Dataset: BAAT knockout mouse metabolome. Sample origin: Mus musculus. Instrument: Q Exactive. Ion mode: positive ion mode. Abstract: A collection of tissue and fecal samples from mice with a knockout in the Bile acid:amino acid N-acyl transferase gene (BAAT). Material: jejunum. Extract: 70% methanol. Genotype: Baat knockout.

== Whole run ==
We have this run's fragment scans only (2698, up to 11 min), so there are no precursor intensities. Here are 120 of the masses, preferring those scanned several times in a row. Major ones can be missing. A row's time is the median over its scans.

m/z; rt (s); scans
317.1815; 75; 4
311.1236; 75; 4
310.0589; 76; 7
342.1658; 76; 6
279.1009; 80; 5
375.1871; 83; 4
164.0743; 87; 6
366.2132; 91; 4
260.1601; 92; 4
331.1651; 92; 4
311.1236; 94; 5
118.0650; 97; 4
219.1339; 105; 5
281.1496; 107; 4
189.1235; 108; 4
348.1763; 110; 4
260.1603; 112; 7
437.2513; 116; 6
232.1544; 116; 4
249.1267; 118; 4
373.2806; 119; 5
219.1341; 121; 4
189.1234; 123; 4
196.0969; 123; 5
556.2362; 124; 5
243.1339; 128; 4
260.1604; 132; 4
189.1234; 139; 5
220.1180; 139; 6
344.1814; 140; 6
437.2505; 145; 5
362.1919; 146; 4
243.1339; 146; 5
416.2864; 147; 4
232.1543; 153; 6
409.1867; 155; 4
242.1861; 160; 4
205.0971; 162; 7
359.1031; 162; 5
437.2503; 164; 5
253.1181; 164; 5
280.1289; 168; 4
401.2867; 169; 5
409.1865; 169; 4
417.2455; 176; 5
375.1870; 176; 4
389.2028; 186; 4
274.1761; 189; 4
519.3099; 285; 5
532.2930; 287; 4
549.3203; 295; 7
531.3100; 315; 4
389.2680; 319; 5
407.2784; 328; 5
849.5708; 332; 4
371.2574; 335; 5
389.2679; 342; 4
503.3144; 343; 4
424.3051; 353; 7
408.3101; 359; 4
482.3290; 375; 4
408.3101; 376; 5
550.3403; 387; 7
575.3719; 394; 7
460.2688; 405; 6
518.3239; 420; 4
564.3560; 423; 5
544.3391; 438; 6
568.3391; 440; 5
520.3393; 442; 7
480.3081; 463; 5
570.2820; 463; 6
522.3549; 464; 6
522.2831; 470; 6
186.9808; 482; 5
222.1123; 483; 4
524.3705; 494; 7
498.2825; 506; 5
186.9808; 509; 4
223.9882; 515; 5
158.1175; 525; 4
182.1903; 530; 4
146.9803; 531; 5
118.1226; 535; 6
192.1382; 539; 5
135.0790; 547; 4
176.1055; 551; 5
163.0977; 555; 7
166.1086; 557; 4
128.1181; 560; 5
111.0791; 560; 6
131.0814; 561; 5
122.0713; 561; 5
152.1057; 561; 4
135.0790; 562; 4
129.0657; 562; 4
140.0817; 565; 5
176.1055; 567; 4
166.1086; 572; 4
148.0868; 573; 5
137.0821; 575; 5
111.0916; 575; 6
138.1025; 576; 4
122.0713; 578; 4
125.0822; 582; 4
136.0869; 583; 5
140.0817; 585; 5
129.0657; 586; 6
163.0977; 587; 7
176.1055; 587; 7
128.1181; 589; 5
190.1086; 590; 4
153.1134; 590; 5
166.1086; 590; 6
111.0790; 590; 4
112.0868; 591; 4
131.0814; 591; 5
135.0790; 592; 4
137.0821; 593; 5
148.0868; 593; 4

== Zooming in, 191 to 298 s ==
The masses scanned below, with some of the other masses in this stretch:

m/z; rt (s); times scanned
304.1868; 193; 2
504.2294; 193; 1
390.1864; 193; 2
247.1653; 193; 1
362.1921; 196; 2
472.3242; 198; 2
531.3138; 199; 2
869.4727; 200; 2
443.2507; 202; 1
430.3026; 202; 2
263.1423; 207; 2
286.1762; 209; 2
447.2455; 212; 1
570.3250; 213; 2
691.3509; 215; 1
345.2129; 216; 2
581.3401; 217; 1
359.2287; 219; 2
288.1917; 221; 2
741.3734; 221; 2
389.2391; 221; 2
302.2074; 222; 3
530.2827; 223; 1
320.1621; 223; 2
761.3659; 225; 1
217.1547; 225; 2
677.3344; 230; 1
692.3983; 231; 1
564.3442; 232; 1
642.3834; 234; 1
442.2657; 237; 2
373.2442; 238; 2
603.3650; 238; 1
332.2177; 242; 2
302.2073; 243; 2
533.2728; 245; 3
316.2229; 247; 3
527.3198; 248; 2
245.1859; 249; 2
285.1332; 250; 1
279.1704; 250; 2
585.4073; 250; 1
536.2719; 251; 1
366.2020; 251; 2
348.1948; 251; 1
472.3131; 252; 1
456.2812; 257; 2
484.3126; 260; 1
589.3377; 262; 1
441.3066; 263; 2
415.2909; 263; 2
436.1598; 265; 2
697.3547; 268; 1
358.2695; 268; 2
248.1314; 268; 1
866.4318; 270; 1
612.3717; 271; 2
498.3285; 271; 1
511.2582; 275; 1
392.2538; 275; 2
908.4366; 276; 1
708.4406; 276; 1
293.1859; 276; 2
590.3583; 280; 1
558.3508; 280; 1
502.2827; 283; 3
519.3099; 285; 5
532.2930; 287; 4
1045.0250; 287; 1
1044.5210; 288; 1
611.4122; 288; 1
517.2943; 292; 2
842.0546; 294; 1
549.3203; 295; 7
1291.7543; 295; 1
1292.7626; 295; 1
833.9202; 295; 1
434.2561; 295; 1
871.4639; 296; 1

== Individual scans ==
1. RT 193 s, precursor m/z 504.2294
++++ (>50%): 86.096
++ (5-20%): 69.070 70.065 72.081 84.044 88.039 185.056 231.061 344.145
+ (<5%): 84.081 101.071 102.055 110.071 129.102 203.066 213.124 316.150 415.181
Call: Likely formula C20H33N5O10 ([M+H]+, ion C20H34N5O10+).
Peak formulas, by exact mass:
  69.070 C5H9+
  70.065 C4H8N+
  72.081 C4H10N+
  84.044 C4H6NO+
  84.081 C5H10N+
  86.096 C5H12N+
  88.039 C3H6NO2+
  185.056 C7H9N2O4+
  231.061 C8H11N2O6+
  344.145 C14H22N3O7+

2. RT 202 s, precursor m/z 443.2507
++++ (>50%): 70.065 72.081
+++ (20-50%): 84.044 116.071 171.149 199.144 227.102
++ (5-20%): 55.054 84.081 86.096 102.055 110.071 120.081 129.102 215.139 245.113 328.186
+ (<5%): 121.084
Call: Likely formula C20H34N4O7 ([M+H]+, ion C20H35N4O7+). Class: Carboxylic acids and derivatives.
Peak formulas, by exact mass:
  55.054 C4H7+
  70.065 C4H8N+
  72.081 C4H10N+
  84.044 C4H6NO+
  84.081 C5H10N+
  86.096 C5H12N+
  102.055 C4H8NO2+
  110.071 C5H8N3+
  116.071 C5H10NO2+
  120.081 C8H10N+
  129.102 C6H13N2O+
  171.149 C9H19N2O+
  199.144 C10H19N2O2+
  215.139 C10H19N2O3+
  227.102 C10H15N2O4+
  245.113 C10H17N2O5+
  328.186 C15H26N3O5+
Ranked candidates for C20H34N4O7 [M+H]+:
  CC(C)C(N)C(=O)NC(C(=O)NC(CCC(=O)O)C(=O)N1CCCC1C(=O)O)C(C)C (in silico) 18%
  not listed 82%

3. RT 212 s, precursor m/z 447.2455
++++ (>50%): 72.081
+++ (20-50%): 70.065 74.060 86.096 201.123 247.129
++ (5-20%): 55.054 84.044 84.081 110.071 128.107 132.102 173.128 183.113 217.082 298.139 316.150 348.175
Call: Likely formula C19H34N4O8 ([M+H]+, ion C19H35N4O8+).
Peak formulas, by exact mass:
  55.054 C4H7+
  70.065 C4H8N+
  72.081 C4H10N+
  74.060 C3H8NO+
  84.044 C4H6NO+
  84.081 C5H10N+
  86.096 C5H12N+
  110.071 C5H8N3+
  128.107 C7H14NO+
  132.102 C6H14NO2+
  173.128 C8H17N2O2+
  183.113 C9H15N2O2+
  201.123 C9H17N2O3+
  217.082 C8H13N2O5+
  247.129 C10H19N2O5+
  298.139 C13H20N3O5+
  316.150 C13H22N3O6+
  348.175 C14H26N3O7+ (C5H9NO lost)
Ranked candidates for C19H34N4O8 [M+H]+:
  CC(C)CC(NC(=O)C(CO)NC(=O)C(CCC(=O)O)NC(=O)C(N)C(C)C)C(=O)O (in silico) 19%
  not listed 81%

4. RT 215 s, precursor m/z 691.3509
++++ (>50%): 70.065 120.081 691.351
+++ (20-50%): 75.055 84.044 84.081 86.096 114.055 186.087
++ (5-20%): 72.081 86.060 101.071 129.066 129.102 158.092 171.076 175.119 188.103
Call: Likely formula C30H46N10O9 ([M+H]+, ion C30H47N10O9+). Class: Polypeptides.
Peak formulas, by exact mass:
  70.065 C4H8N+
  72.081 C4H10N+
  75.055 C2H7N2O+
  84.044 C4H6NO+
  84.081 C5H10N+
  86.060 C4H8NO+
  86.096 C5H12N+
  101.071 C4H9N2O+
  114.055 C5H8NO2+
  120.081 C8H10N+
  129.066 C5H9N2O2+
  129.102 C6H13N2O+
  158.092 C6H12N3O2+
  171.076 C7H11N2O3+
  175.119 C6H15N4O2+
  186.087 C7H12N3O3+
  188.103 C7H14N3O3+
  691.351 precursor
Ranked candidates for C30H46N10O9 [M+H]+:
  CC(=O)NC(C)C(=O)NCC(=O)NC(CCC(N)=O)C(=O)NC(C)C(=O)NC(Cc1ccccc1)C(=O)NC(CCCNC(=N)N)C(=O)O (in silico) 22%
  not listed 78%

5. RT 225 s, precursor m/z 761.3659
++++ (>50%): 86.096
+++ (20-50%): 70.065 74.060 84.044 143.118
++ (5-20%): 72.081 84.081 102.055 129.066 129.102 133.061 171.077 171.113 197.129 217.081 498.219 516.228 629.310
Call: Likely formula C31H52N8O14 ([M+H]+, ion C31H53N8O14+).
Peak formulas, by exact mass:
  70.065 C4H8N+
  72.081 C4H10N+
  74.060 C3H8NO+
  84.044 C4H6NO+
  84.081 C5H10N+
  86.096 C5H12N+
  102.055 C4H8NO2+
  129.066 C5H9N2O2+
  129.102 C6H13N2O+
  133.061 C4H9N2O3+
  143.118 C7H15N2O+
  171.077 C7H11N2O3+
  171.113 C8H15N2O2+
  197.129 C10H17N2O2+
  217.081 C8H13N2O5+
  629.310 C22H45N8O13+

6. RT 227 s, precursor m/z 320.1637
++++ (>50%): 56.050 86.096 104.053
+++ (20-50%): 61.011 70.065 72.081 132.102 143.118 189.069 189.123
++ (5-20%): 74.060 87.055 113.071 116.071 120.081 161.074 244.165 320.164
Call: Likely formula C13H25N3O4S ([M+H]+, ion C13H26N3O4S+). Class: Carboxylic acids and derivatives.
Peak formulas, by exact mass:
  56.050 C3H6N+
  61.011 C2H5S+
  70.065 C4H8N+
  72.081 C4H10N+
  74.060 C3H8NO+
  86.096 C5H12N+
  87.055 C3H7N2O+
  104.053 C4H10NS+
  113.071 C5H9N2O+
  116.071 C5H10NO2+
  120.081 C8H10N+
  132.102 C6H14NO2+
  143.118 C7H15N2O+
  161.074 C6H13N2OS+
  189.069 C7H13N2O2S+
  189.123 C8H17N2O3+
  244.165 C11H22N3O3+ (C2H4OS lost)
  320.164 precursor

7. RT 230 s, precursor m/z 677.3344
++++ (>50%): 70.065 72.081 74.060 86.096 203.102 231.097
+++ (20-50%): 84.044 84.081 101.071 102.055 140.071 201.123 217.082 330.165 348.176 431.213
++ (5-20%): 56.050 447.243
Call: Likely formula C28H48N6O13 ([M+H]+, ion C28H49N6O13+). Class: Carboxylic acids and derivatives.
Peak formulas, by exact mass:
  56.050 C3H6N+
  70.065 C4H8N+
  72.081 C4H10N+
  74.060 C3H8NO+
  84.044 C4H6NO+
  84.081 C5H10N+
  86.096 C5H12N+
  101.071 C4H9N2O+
  102.055 C4H8NO2+
  140.071 C7H10NO2+
  201.123 C9H17N2O3+
  203.102 C8H15N2O4+
  217.082 C8H13N2O5+
  231.097 C9H15N2O5+
  330.165 C14H24N3O6+
  348.176 C14H26N3O7+
Ranked candidates for C28H48N6O13 [M+H]+:
  CC(C)CC(NC(=O)C(CC(=O)O)NC(=O)C(NC(=O)C(NC(=O)C(CCC(=O)O)NC(=O)C(N)C(C)O)C(C)C)C(C)O)C(=O)O (in silico) 14%
  not listed 86%

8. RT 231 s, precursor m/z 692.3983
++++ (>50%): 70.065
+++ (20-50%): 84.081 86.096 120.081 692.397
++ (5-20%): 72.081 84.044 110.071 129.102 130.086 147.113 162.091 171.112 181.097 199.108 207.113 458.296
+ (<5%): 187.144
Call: Likely formula C33H53N7O9 ([M+H]+, ion C33H54N7O9+). Class: Polypeptides.
Peak formulas, by exact mass:
  70.065 C4H8N+
  72.081 C4H10N+
  84.044 C4H6NO+
  84.081 C5H10N+
  86.096 C5H12N+
  110.071 C5H8N3+
  120.081 C8H10N+
  129.102 C6H13N2O+
  130.086 C6H12NO2+
  147.113 C6H15N2O2+
  162.091 C10H12NO+
  171.112 C8H15N2O2+
  181.097 C9H13N2O2+
  187.144 C9H19N2O2+
  199.108 C9H15N2O3+
  207.113 C11H15N2O2+
  458.296 C21H40N5O6+
  692.397 precursor
Ranked candidates for C33H53N7O9 [M+H]+:
  CC(C)CC(NC(=O)C(NC(=O)C1CCCN1C(=O)C(Cc1ccccc1)NC(=O)C(N)CO)C(C)O)C(=O)NC(CCCCN)C(=O)O (in silico) 11%
  not listed 89%

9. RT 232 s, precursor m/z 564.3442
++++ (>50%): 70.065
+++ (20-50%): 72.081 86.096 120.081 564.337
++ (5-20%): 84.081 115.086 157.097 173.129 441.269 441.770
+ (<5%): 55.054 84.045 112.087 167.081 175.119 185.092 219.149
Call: Low-mass fragments fit 173.129 C8H17N2O2+, 157.097 C7H13N2O2+, 120.081 C8H10N+, 115.086 C5H11N2O+, 86.096 C5H12N+, 84.081 C5H10N+, 72.081 C4H10N+, 70.065 C4H8N+. Formula: undetermined. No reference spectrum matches.

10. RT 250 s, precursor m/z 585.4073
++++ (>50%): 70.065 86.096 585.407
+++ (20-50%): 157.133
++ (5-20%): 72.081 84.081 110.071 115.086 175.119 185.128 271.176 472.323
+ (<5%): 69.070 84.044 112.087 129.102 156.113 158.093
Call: Likely formula C27H52N8O6 ([M+H]+, ion C27H53N8O6+).
Peak formulas, by exact mass:
  70.065 C4H8N+
  72.081 C4H10N+
  84.081 C5H10N+
  86.096 C5H12N+
  110.071 C5H8N3+
  112.087 C5H10N3+
  115.086 C5H11N2O+
  157.133 C8H17N2O+
  175.119 C6H15N4O2+
  185.128 C9H17N2O2+
  271.176 C12H23N4O3+
  472.323 C21H42N7O5+
  585.407 precursor

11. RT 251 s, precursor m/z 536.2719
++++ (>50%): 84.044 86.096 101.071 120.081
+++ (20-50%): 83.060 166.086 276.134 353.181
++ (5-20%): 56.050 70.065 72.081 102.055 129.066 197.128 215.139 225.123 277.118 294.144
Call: Likely formula C25H37N5O8 ([M+H]+, ion C25H38N5O8+).
Peak formulas, by exact mass:
  56.050 C3H6N+
  70.065 C4H8N+
  72.081 C4H10N+
  83.060 C4H7N2+
  84.044 C4H6NO+
  86.096 C5H12N+
  101.071 C4H9N2O+
  102.055 C4H8NO2+
  120.081 C8H10N+
  129.066 C5H9N2O2+
  166.086 C9H12NO2+
  197.128 C10H17N2O2+
  215.139 C10H19N2O3+
  225.123 C11H17N2O3+
  276.134 C14H18N3O3+
  277.118 C14H17N2O4+
  294.144 C14H20N3O4+
  353.181 C16H25N4O5+
Ranked candidates for C25H37N5O8 [M+H]+:
  CC(C)CC(NC(=O)C(N)CCC(=O)O)C(=O)NC(CCC(N)=O)C(=O)NC(Cc1ccccc1)C(=O)O (in silico) 15%
  not listed 85%

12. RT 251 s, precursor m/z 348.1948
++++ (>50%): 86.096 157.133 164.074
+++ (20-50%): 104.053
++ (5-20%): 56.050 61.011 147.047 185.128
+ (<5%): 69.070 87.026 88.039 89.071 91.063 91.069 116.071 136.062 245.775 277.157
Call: Likely formula C15H29N3O4S ([M+H]+, ion C15H30N3O4S+). Class: Carboxylic acids and derivatives.
Peak formulas, by exact mass:
  56.050 C3H6N+
  61.011 C2H5S+
  69.070 C5H9+
  86.096 C5H12N+
  104.053 C4H10NS+
  147.047 C6H11O2S+
  157.133 C8H17N2O+
  164.074 C6H14NO2S+
  185.128 C9H17N2O2+
Ranked candidates for C15H29N3O4S [M+H]+:
  CCC(C)C(NC(=O)C(C)N)C(=O)NC(CCSC)C(=O)OC (in silico) 11%
  not listed 89%

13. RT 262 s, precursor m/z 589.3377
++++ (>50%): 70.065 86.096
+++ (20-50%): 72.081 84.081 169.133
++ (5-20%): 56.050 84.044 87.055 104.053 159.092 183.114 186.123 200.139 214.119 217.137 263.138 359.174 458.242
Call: Likely formula C26H48N6O7S ([M+H]+, ion C26H49N6O7S+). Class: Carboxylic acids and derivatives. A better scan would help confirm this.
Peak formulas, by exact mass:
  56.050 C3H6N+
  70.065 C4H8N+
  72.081 C4H10N+
  84.044 C4H6NO+
  84.081 C5H10N+
  86.096 C5H12N+
  87.055 C3H7N2O+
  104.053 C4H10NS+
  159.092 C10H11N2+
  169.133 C9H17N2O+
  183.114 C9H15N2O2+
  186.123 C8H16N3O2+
  200.139 C9H18N3O2+
  214.119 C9H16N3O3+
  217.137 C10H21N2OS+
  263.138 C14H19N2O3+
  359.174 C15H27N4O4S+
  458.242 C20H36N5O5S+

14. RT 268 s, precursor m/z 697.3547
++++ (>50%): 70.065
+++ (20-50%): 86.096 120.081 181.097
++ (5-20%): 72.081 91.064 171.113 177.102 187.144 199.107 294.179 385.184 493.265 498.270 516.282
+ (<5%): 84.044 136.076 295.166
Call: Likely formula C35H48N6O9 ([M+H]+, ion C35H49N6O9+). Class: Carboxylic acids and derivatives.
Peak formulas, by exact mass:
  70.065 C4H8N+
  72.081 C4H10N+
  84.044 C4H6NO+
  86.096 C5H12N+
  120.081 C8H10N+
  136.076 C8H10NO+
  171.113 C8H15N2O2+
  177.102 C10H13N2O+
  181.097 C9H13N2O2+
  187.144 C9H19N2O2+
  199.107 C9H15N2O3+
  385.184 C19H29O8+
  493.265 C24H37N4O7+
  516.282 C26H38N5O6+
Ranked candidates for C35H48N6O9 [M+H]+:
  CCC(C)C(NC(=O)C(NC(=O)C1CCCN1C(=O)C(Cc1ccccc1)NC(=O)CN)C(C)O)C(=O)NC(Cc1ccc(O)cc1)C(=O)O (in silico) 19%
  not listed 81%

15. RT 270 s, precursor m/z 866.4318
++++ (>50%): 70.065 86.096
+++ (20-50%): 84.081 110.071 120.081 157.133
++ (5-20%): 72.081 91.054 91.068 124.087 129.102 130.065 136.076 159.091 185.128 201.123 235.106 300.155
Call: Low-mass fragments fit 159.091 C10H11N2+, 157.133 C8H17N2O+, 136.076 C8H10NO+, 130.065 C9H8N+, 129.102 C6H13N2O+, 124.087 C6H10N3+, 120.081 C8H10N+, 110.071 C5H8N3+, 91.054 C7H7+, 86.096 C5H12N+, 84.081 C5H10N+, 72.081 C4H10N+, 70.065 C4H8N+. Formula: undetermined. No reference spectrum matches.

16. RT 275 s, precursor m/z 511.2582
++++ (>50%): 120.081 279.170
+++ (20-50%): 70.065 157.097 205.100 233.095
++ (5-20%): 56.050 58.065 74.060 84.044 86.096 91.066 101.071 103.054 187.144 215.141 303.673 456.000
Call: Likely formula C24H38N4O6S ([M+H]+, ion C24H39N4O6S+). Class: Polypeptides.
Peak formulas, by exact mass:
  56.050 C3H6N+
  58.065 C3H8N+
  70.065 C4H8N+
  74.060 C3H8NO+
  84.044 C4H6NO+
  86.096 C5H12N+
  101.071 C4H9N2O+
  103.054 C8H7+
  120.081 C8H10N+
  157.097 C7H13N2O2+
  187.144 C9H19N2O2+
  279.170 C15H23N2O3+

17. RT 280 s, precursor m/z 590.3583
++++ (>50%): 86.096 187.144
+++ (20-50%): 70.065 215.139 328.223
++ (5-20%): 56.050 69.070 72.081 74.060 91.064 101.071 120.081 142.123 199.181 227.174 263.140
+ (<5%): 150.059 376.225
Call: Likely formula C27H51N5O7S ([M+H]+, ion C27H52N5O7S+). Class: Carboxylic acids and derivatives.
Peak formulas, by exact mass:
  56.050 C3H6N+
  69.070 C5H9+
  70.065 C4H8N+
  72.081 C4H10N+
  74.060 C3H8NO+
  86.096 C5H12N+
  101.071 C4H9N2O+
  120.081 C8H10N+
  142.123 C8H16NO+
  150.059 C5H12NO2S+
  187.144 C9H19N2O2+
  199.181 C11H23N2O+
  215.139 C10H19N2O3+
  263.140 C14H19N2O3+
  328.223 C16H30N3O4+

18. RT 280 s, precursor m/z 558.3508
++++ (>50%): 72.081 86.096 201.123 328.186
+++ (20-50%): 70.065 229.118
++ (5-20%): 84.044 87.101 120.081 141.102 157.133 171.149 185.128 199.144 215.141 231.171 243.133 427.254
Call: Likely formula C26H47N5O8 ([M+H]+, ion C26H48N5O8+). Class: Carboxylic acids and derivatives. A better scan would help confirm this.
Peak formulas, by exact mass:
  70.065 C4H8N+
  72.081 C4H10N+
  84.044 C4H6NO+
  86.096 C5H12N+
  120.081 C8H10N+
  141.102 C7H13N2O+
  157.133 C8H17N2O+
  171.149 C9H19N2O+
  185.128 C9H17N2O2+
  199.144 C10H19N2O2+
  201.123 C9H17N2O3+
  229.118 C10H17N2O4+
  231.171 C11H23N2O3+
  243.133 C11H19N2O4+
  328.186 C15H26N3O5+
  427.254 C20H35N4O6+

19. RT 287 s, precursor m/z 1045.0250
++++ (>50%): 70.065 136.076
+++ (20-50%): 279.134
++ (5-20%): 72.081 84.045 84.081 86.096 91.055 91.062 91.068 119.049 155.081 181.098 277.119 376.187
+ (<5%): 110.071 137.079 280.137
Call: Low-mass fragments fit 155.081 C7H11N2O2+, 136.076 C8H10NO+, 91.055 C7H7+, 86.096 C5H12N+, 84.081 C5H10N+, 84.045 C4H6NO+, 72.081 C4H10N+, 70.065 C4H8N+. Formula: undetermined. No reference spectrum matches.

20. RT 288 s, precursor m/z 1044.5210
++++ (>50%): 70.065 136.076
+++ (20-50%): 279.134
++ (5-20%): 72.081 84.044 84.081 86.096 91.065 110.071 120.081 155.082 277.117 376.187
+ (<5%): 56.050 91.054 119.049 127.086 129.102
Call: Low-mass fragments fit 155.082 C7H11N2O2+, 136.076 C8H10NO+, 120.081 C8H10N+, 110.071 C5H8N3+, 86.096 C5H12N+, 84.081 C5H10N+, 84.044 C4H6NO+, 72.081 C4H10N+, 70.065 C4H8N+. Formula: undetermined. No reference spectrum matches.

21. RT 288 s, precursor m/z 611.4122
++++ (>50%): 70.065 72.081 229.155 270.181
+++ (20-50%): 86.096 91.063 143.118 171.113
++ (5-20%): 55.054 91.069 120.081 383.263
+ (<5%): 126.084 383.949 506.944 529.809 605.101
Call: Likely formula C30H54N6O7 ([M+H]+, ion C30H55N6O7+).
Peak formulas, by exact mass:
  55.054 C4H7+
  70.065 C4H8N+
  72.081 C4H10N+
  86.096 C5H12N+
  120.081 C8H10N+
  143.118 C7H15N2O+
  171.113 C8H15N2O2+
  229.155 C11H21N2O3+
  270.181 C13H24N3O3+

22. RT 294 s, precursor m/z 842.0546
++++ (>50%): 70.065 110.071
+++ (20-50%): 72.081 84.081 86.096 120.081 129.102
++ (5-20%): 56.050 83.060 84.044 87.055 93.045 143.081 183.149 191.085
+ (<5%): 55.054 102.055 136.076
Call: Low-mass fragments fit 143.081 C6H11N2O2+, 129.102 C6H13N2O+, 120.081 C8H10N+, 110.071 C5H8N3+, 93.045 C5H5N2+, 87.055 C3H7N2O+, 86.096 C5H12N+, 84.081 C5H10N+, 84.044 C4H6NO+, 83.060 C4H7N2+, 72.081 C4H10N+, 70.065 C4H8N+, 56.050 C3H6N+. Formula: undetermined. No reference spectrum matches.

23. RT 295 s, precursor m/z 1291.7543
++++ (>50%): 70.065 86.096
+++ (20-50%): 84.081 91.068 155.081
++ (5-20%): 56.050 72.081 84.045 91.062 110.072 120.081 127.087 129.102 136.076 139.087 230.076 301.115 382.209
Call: Low-mass fragments fit 155.081 C7H11N2O2+, 136.076 C8H10NO+, 129.102 C6H13N2O+, 127.087 C6H11N2O+, 120.081 C8H10N+, 110.072 C5H8N3+, 86.096 C5H12N+, 84.081 C5H10N+, 84.045 C4H6NO+, 72.081 C4H10N+, 70.065 C4H8N+, 56.050 C3H6N+. Formula: undetermined. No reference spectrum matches.

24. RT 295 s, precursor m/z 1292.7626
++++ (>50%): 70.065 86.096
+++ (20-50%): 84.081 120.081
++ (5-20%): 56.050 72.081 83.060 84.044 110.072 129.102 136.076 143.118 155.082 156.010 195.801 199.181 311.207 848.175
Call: Low-mass fragments fit 155.082 C7H11N2O2+, 143.118 C7H15N2O+, 129.102 C6H13N2O+, 120.081 C8H10N+, 86.096 C5H12N+, 84.081 C5H10N+, 84.044 C4H6NO+, 83.060 C4H7N2+, 72.081 C4H10N+, 70.065 C4H8N+, 56.050 C3H6N+. Formula: undetermined. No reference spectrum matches.

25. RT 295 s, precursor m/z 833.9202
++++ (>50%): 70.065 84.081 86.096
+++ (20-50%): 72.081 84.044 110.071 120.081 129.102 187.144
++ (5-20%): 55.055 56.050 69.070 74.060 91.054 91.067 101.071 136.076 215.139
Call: Low-mass fragments fit 136.076 C8H10NO+, 129.102 C6H13N2O+, 120.081 C8H10N+, 110.071 C5H8N3+, 101.071 C4H9N2O+, 91.054 C7H7+, 86.096 C5H12N+, 84.081 C5H10N+, 84.044 C4H6NO+, 74.060 C3H8NO+, 72.081 C4H10N+, 70.065 C4H8N+, 69.070 C5H9+, 56.050 C3H6N+, 55.055 C4H7+. Formula: undetermined. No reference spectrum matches.

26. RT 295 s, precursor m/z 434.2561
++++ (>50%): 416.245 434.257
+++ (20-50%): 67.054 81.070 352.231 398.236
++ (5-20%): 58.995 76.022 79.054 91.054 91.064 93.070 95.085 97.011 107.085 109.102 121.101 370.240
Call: Best ion formula, uncertain: C21H40NO6S+.
Peak formulas, by exact mass:
  58.995 C2H3S+
  67.054 C5H7+
  76.022 C2H6NS+
  79.054 C6H7+
  81.070 C6H9+
  91.054 C7H7+
  93.070 C7H9+
  95.085 C7H11+
  97.011 C5H5S+
  107.085 C8H11+
  109.102 C8H13+
  121.101 C9H13+
  352.231 C20H34NO2S+
  370.240 C20H36NO3S+ (CH2O2 + H2O lost)
  398.236 C21H36NO4S+ (2 H2O lost)
  416.245 C21H38NO5S+ (H2O lost)
  434.257 precursor

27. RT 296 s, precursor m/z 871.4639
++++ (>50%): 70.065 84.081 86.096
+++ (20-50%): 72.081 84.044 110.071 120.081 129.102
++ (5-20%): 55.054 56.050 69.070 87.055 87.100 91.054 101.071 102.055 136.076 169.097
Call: Low-mass fragments fit 169.097 C8H13N2O2+, 136.076 C8H10NO+, 129.102 C6H13N2O+, 120.081 C8H10N+, 110.071 C5H8N3+, 102.055 C4H8NO2+, 101.071 C4H9N2O+, 91.054 C7H7+, 87.055 C3H7N2O+, 86.096 C5H12N+, 84.081 C5H10N+, 84.044 C4H6NO+, 72.081 C4H10N+, 70.065 C4H8N+, 69.070 C5H9+, 56.050 C3H6N+, 55.054 C4H7+. Formula: undetermined. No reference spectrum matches.

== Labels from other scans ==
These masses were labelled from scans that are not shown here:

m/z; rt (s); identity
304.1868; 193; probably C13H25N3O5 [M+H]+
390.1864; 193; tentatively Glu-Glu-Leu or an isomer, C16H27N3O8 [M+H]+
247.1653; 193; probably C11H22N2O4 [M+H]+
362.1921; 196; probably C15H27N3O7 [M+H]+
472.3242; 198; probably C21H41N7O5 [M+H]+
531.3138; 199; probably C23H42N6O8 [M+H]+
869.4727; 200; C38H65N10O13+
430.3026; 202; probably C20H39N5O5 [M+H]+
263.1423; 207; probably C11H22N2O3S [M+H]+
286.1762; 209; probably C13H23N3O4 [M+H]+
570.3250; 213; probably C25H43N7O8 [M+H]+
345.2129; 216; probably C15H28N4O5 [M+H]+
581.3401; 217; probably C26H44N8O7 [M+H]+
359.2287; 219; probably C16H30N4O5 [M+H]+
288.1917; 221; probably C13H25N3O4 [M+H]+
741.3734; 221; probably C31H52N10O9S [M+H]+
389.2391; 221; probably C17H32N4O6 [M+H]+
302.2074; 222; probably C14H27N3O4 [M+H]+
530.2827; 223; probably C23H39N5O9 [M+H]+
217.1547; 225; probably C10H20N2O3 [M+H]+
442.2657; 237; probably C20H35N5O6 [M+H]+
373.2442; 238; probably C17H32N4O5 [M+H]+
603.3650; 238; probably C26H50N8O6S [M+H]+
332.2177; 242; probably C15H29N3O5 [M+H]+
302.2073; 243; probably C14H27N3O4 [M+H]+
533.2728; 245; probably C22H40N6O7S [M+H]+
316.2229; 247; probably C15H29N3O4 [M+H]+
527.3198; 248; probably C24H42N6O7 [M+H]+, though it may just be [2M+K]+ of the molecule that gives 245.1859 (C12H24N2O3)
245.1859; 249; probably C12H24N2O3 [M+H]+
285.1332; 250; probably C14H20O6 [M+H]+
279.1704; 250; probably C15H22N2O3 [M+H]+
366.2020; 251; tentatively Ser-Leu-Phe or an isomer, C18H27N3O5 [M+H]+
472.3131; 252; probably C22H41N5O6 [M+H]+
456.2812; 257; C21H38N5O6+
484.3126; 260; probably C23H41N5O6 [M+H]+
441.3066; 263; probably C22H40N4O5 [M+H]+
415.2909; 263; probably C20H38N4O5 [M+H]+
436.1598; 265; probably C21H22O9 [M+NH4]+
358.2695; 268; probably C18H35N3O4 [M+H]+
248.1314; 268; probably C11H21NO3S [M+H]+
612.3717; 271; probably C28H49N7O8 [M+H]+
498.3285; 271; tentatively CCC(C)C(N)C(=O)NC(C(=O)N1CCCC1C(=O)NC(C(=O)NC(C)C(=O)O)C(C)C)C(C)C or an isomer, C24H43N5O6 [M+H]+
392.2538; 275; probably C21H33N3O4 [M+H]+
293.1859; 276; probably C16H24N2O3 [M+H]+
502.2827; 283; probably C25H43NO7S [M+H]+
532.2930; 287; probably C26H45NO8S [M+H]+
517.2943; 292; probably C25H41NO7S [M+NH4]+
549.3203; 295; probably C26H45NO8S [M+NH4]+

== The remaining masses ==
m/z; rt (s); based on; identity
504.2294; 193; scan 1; probably C20H33N5O10 [M+H]+
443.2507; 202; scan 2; probably C20H34N4O7 [M+H]+
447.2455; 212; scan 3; probably C19H34N4O8 [M+H]+
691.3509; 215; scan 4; probably C30H46N10O9 [M+H]+
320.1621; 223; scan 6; probably C13H25N3O4S [M+H]+
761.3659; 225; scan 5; probably C31H52N8O14 [M+H]+
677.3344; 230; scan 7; probably C28H48N6O13 [M+H]+
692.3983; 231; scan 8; probably C33H53N7O9 [M+H]+
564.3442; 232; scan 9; no label
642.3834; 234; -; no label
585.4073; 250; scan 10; probably C27H52N8O6 [M+H]+
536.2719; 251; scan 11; probably C25H37N5O8 [M+H]+
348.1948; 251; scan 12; probably C15H29N3O4S [M+H]+
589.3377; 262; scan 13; probably C26H48N6O7S [M+H]+
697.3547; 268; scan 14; probably C35H48N6O9 [M+H]+
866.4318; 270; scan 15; no label
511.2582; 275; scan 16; probably C24H38N4O6S [M+H]+
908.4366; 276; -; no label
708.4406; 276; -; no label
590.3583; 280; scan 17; probably C27H51N5O7S [M+H]+
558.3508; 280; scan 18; probably C26H47N5O8 [M+H]+
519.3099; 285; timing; probably [M+NH4]+ of the molecule that gives 502.2827 (C25H43NO7S)
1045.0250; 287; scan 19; no label
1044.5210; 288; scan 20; no label
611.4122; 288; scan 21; probably C30H54N6O7 [M+H]+
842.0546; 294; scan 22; no label
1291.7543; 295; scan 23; no label
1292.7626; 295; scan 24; no label
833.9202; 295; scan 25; no label
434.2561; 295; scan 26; tentatively C21H40NO6S+
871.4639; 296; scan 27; no label

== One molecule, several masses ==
- At 283 s, 2 masses probably come from one molecule, C25H43NO7S: 502.2827 [M+H]+ and 519.3099 [M+NH4]+.